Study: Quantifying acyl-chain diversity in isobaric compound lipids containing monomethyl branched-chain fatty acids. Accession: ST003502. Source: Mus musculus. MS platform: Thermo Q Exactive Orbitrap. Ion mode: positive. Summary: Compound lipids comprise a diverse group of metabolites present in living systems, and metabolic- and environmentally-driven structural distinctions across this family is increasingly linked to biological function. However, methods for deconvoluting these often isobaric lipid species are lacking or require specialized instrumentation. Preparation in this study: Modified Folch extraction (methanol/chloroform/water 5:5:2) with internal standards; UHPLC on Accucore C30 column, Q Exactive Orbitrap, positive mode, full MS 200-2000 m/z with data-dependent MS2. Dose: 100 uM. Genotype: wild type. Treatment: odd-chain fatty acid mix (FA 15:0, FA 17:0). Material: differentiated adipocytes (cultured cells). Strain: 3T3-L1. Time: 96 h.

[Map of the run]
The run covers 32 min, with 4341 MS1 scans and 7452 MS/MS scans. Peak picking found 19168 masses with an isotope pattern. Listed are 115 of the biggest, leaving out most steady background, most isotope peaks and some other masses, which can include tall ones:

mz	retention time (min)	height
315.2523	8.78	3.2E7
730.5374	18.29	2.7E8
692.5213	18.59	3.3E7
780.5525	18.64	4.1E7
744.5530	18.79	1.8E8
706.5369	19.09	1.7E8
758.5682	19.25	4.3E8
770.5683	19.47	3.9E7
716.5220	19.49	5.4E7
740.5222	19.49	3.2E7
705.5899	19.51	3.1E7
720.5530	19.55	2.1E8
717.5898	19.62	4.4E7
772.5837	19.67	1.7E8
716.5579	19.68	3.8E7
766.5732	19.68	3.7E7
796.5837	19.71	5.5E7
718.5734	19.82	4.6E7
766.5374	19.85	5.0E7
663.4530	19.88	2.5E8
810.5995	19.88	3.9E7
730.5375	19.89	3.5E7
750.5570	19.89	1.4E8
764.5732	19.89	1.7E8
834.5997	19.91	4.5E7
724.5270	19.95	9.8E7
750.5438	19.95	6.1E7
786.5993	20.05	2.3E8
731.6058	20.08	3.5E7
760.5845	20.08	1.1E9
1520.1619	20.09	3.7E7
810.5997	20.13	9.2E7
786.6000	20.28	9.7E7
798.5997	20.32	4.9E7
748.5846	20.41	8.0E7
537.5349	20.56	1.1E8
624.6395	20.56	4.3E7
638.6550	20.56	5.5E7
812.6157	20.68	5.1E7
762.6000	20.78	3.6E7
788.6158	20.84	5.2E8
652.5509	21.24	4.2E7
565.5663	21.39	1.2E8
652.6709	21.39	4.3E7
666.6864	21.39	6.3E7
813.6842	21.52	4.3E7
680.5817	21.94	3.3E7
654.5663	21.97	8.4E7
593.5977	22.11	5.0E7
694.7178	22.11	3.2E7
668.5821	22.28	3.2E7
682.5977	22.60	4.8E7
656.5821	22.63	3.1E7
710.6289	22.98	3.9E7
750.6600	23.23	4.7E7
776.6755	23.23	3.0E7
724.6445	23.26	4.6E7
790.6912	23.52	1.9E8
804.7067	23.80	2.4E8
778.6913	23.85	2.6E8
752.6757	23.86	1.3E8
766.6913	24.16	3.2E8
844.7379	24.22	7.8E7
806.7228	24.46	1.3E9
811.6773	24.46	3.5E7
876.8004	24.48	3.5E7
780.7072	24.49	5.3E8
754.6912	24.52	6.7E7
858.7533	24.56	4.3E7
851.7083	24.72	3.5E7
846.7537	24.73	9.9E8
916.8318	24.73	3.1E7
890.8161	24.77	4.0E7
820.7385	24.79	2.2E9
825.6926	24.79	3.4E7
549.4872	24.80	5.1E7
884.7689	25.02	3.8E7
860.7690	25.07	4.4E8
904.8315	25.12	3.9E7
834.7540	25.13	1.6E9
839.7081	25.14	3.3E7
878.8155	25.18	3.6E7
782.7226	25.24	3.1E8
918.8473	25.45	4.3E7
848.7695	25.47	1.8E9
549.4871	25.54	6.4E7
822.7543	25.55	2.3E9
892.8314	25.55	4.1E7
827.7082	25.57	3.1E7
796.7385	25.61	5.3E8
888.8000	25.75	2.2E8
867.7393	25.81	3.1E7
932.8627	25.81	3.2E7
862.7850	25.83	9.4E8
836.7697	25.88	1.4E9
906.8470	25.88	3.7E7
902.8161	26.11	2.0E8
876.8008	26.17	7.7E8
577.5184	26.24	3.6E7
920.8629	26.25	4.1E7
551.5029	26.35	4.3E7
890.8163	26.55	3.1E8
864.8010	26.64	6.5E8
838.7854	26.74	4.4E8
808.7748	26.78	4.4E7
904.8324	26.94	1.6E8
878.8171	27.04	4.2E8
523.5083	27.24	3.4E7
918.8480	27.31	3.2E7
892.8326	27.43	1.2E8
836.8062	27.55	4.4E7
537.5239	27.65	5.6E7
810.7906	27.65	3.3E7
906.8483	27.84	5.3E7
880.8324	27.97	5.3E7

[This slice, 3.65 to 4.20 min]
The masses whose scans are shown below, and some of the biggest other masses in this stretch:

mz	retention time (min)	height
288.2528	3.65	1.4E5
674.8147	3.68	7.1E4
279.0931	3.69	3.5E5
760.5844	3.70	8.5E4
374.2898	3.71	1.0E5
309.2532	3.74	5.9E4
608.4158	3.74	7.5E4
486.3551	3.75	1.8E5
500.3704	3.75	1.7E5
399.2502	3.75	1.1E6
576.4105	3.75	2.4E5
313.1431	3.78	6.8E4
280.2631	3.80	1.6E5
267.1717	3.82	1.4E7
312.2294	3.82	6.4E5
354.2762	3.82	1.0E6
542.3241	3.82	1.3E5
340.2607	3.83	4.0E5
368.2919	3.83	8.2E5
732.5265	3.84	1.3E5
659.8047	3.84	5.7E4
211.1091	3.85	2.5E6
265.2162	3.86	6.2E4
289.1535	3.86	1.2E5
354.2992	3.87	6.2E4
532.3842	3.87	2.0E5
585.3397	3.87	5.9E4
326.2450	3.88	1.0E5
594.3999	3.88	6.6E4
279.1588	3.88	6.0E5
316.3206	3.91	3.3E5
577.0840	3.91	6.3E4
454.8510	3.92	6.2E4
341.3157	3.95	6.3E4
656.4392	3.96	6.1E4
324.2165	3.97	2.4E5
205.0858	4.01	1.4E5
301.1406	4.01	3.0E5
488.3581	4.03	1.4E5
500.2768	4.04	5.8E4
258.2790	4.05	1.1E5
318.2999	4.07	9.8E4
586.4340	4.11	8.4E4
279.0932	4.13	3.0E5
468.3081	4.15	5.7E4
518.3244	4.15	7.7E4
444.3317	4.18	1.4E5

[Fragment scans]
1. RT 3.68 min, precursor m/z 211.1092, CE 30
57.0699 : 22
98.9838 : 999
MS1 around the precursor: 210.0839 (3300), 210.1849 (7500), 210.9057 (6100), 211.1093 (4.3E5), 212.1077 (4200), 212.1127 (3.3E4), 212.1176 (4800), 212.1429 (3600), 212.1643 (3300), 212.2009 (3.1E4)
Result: Tentatively Di-n-butyl phosphate, CCCCOP(=O)(O)OCCCC (C8H19O4P, [M+H]+). Confidence 0.62. Class: Organic phosphoric acids and derivatives.
Possible structures for C8H19O4P [M+H]+ (probability): 62% Di-n-butyl phosphate, CCCCOP(=O)(O)OCCCC; 5% bis(2-methylpropyl) hydrogen phosphate, CC(C)COP(=O)(O)OCC(C)C; 33% something else

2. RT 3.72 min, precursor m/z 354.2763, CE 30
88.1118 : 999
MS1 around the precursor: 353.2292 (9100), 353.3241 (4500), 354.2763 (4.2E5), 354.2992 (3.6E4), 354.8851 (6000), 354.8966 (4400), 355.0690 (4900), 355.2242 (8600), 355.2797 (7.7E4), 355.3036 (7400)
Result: Composition C19H41KNO2+; not identified further. Another ion of the same compound would help confirm this. Confidence 0.92.

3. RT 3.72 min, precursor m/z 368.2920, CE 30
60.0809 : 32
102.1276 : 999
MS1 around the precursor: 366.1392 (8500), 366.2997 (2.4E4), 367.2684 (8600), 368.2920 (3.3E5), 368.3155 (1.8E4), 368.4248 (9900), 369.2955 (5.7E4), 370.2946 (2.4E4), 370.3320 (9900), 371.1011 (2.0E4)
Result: Fragments with one fitting formula: 102.1276 C6H16N+. Formula candidates: C18H43NO4P+ 0.11. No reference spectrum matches.

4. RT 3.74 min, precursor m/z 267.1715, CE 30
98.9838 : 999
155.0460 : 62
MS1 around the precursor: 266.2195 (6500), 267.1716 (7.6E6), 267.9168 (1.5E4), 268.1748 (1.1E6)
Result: Best structure, with high confidence: Tributyl phosphate, CCCCOP(=O)(OCCCC)OCCCC (C12H27O4P, [M+H]+). Confidence 0.91. Class: Organic phosphoric acids and derivatives.
Possible structures for C12H27O4P [M+H]+ (probability): 91% Tributyl phosphate, CCCCOP(=O)(OCCCC)OCCCC; 9% something else

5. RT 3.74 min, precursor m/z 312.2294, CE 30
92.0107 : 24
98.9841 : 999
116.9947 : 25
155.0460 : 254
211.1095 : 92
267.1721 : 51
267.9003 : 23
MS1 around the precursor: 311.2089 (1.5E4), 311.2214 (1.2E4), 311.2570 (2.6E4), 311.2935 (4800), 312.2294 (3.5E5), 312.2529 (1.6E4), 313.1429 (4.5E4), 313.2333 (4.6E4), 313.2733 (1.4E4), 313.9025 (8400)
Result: C14H35NO4P+; most likely C14H31O4P as [M+NH4]+. No structure assigned. Confidence 0.72. Class: Organic phosphoric acids and derivatives.
Possible structures for C14H31O4P [M+NH4]+ (probability): 11% dibutyl hexyl phosphate, CCCCCCOP(=O)(OCCCC)OCCCC; 4% butyl ethyl octyl phosphate, CCCCCCCCOP(=O)(OCC)OCCCC; 85% something else

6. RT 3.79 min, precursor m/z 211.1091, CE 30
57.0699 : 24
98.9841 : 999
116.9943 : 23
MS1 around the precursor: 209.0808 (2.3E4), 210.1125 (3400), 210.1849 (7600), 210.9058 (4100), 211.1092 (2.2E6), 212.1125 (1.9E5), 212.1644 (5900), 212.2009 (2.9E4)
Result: Tentatively Di-n-butyl phosphate, CCCCOP(=O)(O)OCCCC (C8H19O4P, [M+H]+). Confidence 0.62. Class: Organic phosphoric acids and derivatives.
Possible structures for C8H19O4P [M+H]+ (probability): 62% Di-n-butyl phosphate, CCCCOP(=O)(O)OCCCC; 5% bis(2-methylpropyl) hydrogen phosphate, CC(C)COP(=O)(O)OCC(C)C; 33% something else

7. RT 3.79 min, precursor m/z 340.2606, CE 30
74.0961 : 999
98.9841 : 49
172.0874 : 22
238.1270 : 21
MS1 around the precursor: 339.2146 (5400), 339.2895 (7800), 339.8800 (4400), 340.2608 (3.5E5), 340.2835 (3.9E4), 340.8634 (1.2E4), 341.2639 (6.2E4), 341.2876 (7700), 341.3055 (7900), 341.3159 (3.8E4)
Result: Best ion formula, uncertain: C16H39NO4P+. Confidence 0.54.

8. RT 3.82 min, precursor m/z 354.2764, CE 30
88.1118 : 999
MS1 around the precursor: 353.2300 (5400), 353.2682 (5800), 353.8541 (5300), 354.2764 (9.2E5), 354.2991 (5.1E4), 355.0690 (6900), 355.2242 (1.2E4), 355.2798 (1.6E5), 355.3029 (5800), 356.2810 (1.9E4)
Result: Best ion formula, uncertain: C19H41KNO2+. Another ion of the same compound would help confirm this. Confidence 0.88.

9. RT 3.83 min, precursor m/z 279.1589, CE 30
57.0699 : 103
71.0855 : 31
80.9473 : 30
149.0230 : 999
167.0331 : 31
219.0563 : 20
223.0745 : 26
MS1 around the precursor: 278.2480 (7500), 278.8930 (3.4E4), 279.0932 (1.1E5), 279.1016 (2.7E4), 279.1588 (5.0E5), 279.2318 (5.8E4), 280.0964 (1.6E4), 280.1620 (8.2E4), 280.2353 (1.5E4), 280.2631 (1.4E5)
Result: Tentatively MEHP, CCCCC(CC)COC(=O)c1ccccc1C(=O)O (C16H22O4, [M+H]+). Confidence 0.65. Class: Benzene and substituted derivatives.
Possible structures for C16H22O4 [M+H]+ (probability): 65% MEHP, CCCCC(CC)COC(=O)c1ccccc1C(=O)O; 4% Octyl hydrogen phthalate, CCCCCCCCOC(=O)c1ccccc1C(=O)O; 31% something else

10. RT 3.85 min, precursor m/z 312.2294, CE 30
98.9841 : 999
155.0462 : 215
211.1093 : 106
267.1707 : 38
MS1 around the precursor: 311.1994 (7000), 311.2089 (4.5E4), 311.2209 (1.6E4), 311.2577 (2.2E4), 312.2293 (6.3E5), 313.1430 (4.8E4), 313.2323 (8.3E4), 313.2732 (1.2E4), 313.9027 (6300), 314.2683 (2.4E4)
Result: C14H35NO4P+; most likely C14H31O4P as [M+NH4]+. No structure assigned. Confidence 0.72. Class: Organic phosphoric acids and derivatives.
Possible structures for C14H31O4P [M+NH4]+ (probability): 11% dibutyl hexyl phosphate, CCCCCCOP(=O)(OCCCC)OCCCC; 4% butyl ethyl octyl phosphate, CCCCCCCCOP(=O)(OCC)OCCCC; 85% something else

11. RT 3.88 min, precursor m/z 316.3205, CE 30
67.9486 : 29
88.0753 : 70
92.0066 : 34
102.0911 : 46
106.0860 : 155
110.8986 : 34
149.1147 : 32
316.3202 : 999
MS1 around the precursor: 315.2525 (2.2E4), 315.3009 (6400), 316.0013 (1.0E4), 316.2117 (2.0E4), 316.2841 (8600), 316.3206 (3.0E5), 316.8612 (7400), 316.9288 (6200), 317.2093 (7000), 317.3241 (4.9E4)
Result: Best ion formula, uncertain: C19H42NO2+. Confidence 0.85.
Possible structures (probability): 45% 2-[2-hydroxyethyl(pentadecyl)amino]ethanol, CCCCCCCCCCCCCCCN(CCO)CCO as [M+H]+; 12% FA 19:0, CCCCCCCCCCCCCCCCCCC(=O)O as [M+NH4]+; 6% Methyl stearate, CCCCCCCCCCCCCCCCCC(=O)OC as [M+NH4]+; 37% something else

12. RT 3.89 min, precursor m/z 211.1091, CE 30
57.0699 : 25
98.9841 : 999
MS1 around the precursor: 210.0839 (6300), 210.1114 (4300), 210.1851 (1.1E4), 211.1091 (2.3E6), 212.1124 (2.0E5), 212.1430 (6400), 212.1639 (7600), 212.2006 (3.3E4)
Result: Tentatively Di-n-butyl phosphate, CCCCOP(=O)(O)OCCCC (C8H19O4P, [M+H]+). Confidence 0.62. Class: Organic phosphoric acids and derivatives.
Possible structures for C8H19O4P [M+H]+ (probability): 62% Di-n-butyl phosphate, CCCCOP(=O)(O)OCCCC; 5% bis(2-methylpropyl) hydrogen phosphate, CC(C)COP(=O)(O)OCC(C)C; 33% something else

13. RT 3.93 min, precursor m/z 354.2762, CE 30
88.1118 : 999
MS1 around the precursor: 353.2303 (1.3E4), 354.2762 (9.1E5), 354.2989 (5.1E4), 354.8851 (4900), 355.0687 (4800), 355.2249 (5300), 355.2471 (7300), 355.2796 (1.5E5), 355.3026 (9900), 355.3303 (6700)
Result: C19H41KNO2+; most likely C19H41NO2 as [M+K]+. No structure assigned. Another ion of the same compound would help confirm this. Confidence 0.79.

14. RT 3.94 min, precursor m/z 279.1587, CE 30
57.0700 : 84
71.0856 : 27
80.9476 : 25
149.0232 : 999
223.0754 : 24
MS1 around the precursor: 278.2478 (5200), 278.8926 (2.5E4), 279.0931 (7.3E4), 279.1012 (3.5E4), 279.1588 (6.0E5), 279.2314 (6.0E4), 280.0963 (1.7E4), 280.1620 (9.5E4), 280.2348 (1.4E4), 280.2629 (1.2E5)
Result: Tentatively MEHP, CCCCC(CC)COC(=O)c1ccccc1C(=O)O (C16H22O4, [M+H]+). Confidence 0.65. Class: Benzene and substituted derivatives.
Possible structures for C16H22O4 [M+H]+ (probability): 65% MEHP, CCCCC(CC)COC(=O)c1ccccc1C(=O)O; 4% Octyl hydrogen phthalate, CCCCCCCCOC(=O)c1ccccc1C(=O)O; 31% something else

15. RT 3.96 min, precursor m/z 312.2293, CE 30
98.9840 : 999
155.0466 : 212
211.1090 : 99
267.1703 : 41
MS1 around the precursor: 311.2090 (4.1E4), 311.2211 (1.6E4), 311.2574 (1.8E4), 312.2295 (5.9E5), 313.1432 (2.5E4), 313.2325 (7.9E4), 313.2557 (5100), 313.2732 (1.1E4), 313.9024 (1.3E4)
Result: C14H35NO4P+; most likely C14H31O4P as [M+NH4]+. No structure assigned. Confidence 0.72. Class: Organic phosphoric acids and derivatives.
Possible structures for C14H31O4P [M+NH4]+ (probability): 11% dibutyl hexyl phosphate, CCCCCCOP(=O)(OCCCC)OCCCC; 4% butyl ethyl octyl phosphate, CCCCCCCCOP(=O)(OCC)OCCCC; 85% something else

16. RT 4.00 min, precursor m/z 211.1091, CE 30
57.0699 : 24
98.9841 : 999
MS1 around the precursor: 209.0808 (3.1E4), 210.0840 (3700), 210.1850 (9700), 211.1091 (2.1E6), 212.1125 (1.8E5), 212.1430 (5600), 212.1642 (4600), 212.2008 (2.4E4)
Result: Tentatively Di-n-butyl phosphate, CCCCOP(=O)(O)OCCCC (C8H19O4P, [M+H]+). Confidence 0.62. Class: Organic phosphoric acids and derivatives.
Possible structures for C8H19O4P [M+H]+ (probability): 62% Di-n-butyl phosphate, CCCCOP(=O)(O)OCCCC; 5% bis(2-methylpropyl) hydrogen phosphate, CC(C)COP(=O)(O)OCC(C)C; 33% something else

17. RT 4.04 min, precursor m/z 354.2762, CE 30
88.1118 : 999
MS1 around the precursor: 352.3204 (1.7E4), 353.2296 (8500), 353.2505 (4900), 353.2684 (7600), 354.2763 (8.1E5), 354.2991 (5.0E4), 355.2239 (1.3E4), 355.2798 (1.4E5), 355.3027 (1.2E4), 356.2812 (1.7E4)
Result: Best ion formula, uncertain: C19H41KNO2+. Another ion of the same compound would help confirm this. Confidence 0.75.

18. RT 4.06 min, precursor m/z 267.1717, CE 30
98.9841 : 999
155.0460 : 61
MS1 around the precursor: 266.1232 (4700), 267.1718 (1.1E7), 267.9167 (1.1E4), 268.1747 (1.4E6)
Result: Likely Tributyl phosphate, CCCCOP(=O)(OCCCC)OCCCC (C12H27O4P, [M+H]+). Confidence 0.75. Class: Organic phosphoric acids and derivatives.
Possible structures for C12H27O4P [M+H]+ (probability): 75% Tributyl phosphate, CCCCOP(=O)(OCCCC)OCCCC; 6% Triisobutyl phosphate, CC(C)COP(=O)(OCC(C)C)OCC(C)C; 19% something else

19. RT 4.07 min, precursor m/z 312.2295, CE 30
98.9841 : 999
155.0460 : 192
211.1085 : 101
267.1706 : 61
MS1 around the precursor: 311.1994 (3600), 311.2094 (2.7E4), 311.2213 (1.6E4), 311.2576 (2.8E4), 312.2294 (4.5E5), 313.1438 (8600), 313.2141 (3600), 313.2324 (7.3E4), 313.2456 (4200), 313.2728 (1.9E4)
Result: C14H35NO4P+; most likely C14H31O4P as [M+NH4]+. No structure assigned. Confidence 0.72. Class: Organic phosphoric acids and derivatives.
Possible structures for C14H31O4P [M+NH4]+ (probability): 11% dibutyl hexyl phosphate, CCCCCCOP(=O)(OCCCC)OCCCC; 4% butyl ethyl octyl phosphate, CCCCCCCCOP(=O)(OCC)OCCCC; 85% something else

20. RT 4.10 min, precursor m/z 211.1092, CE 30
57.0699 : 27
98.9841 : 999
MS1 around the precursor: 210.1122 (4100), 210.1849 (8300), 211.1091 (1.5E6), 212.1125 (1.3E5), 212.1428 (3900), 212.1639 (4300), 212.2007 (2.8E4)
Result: Tentatively Di-n-butyl phosphate, CCCCOP(=O)(O)OCCCC (C8H19O4P, [M+H]+). Confidence 0.62. Class: Organic phosphoric acids and derivatives.
Possible structures for C8H19O4P [M+H]+ (probability): 62% Di-n-butyl phosphate, CCCCOP(=O)(O)OCCCC; 5% bis(2-methylpropyl) hydrogen phosphate, CC(C)COP(=O)(O)OCC(C)C; 33% something else

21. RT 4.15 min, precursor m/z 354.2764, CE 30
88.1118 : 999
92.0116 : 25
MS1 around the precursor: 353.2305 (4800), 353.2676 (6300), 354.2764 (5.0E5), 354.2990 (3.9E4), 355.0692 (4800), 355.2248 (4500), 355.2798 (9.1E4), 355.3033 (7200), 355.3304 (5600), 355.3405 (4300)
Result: Best ion formula, uncertain: C19H41KNO2+. Another ion of the same compound would help confirm this. Confidence 0.87.

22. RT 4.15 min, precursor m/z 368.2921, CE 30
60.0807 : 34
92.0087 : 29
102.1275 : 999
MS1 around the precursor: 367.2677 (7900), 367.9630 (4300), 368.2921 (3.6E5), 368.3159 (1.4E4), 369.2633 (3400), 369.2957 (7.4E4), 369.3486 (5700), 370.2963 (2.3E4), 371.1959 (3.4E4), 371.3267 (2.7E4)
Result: Fragments with one fitting formula: 102.1275 C6H16N+. Formula candidates: C18H43NO4P+ 0.12. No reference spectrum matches.

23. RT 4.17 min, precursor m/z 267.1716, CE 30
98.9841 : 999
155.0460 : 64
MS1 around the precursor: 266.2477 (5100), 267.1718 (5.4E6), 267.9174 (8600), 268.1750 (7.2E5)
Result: Likely Tributyl phosphate, CCCCOP(=O)(OCCCC)OCCCC (C12H27O4P, [M+H]+). Confidence 0.75. Class: Organic phosphoric acids and derivatives.
Possible structures for C12H27O4P [M+H]+ (probability): 75% Tributyl phosphate, CCCCOP(=O)(OCCCC)OCCCC; 6% Triisobutyl phosphate, CC(C)COP(=O)(OCC(C)C)OCC(C)C; 19% something else

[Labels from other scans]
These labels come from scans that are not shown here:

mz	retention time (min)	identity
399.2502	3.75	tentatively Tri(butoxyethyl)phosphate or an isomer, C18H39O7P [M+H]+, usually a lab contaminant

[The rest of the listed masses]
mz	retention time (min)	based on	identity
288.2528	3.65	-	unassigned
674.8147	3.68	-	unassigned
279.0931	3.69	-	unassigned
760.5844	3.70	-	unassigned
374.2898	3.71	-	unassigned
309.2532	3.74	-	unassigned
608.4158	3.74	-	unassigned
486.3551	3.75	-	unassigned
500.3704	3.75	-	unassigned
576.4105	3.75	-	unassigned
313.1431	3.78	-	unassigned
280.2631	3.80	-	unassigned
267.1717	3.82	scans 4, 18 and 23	Tributyl phosphate, C12H27O4P [M+H]+, usually a lab contaminant
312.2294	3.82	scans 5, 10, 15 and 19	probably C14H31O4P [M+NH4]+
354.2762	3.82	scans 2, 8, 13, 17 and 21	probably C19H41NO2 [M+K]+
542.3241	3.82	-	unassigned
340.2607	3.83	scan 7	tentatively C16H39NO4P+
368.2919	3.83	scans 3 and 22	unassigned
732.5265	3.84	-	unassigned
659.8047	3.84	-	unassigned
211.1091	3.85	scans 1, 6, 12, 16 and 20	tentatively Di-n-butyl phosphate, C8H19O4P [M+H]+, usually a lab contaminant
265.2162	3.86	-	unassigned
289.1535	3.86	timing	probably [M+Na]+ of the molecule that gives 267.1717 (Tributyl phosphate), usually a lab contaminant
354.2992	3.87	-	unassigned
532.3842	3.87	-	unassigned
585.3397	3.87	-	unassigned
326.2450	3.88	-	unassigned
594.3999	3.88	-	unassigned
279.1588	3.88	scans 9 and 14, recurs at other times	tentatively MEHP, C16H22O4 [M+H]+, usually a lab contaminant (perhaps background, or a peak's tail)
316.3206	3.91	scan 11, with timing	probably [M+H]+ of the molecule that gives 354.2762 (C19H41NO2)
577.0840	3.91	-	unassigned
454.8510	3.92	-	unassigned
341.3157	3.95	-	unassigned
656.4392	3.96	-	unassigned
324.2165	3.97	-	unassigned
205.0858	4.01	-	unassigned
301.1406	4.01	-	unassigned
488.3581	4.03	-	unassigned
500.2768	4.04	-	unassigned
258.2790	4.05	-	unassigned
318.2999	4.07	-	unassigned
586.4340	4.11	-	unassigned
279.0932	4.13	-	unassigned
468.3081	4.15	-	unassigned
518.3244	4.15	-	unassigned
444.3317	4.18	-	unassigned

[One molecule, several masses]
- At 3.82 min, 2 masses probably come from one molecule, Tributyl phosphate (C12H27O4P), usually a lab contaminant: 267.1717 [M+H]+ and 289.1535 [M+Na]+.
- At 3.82 min, 2 masses probably come from one molecule, C19H41NO2: 354.2762 [M+K]+ and 316.3206 [M+H]+.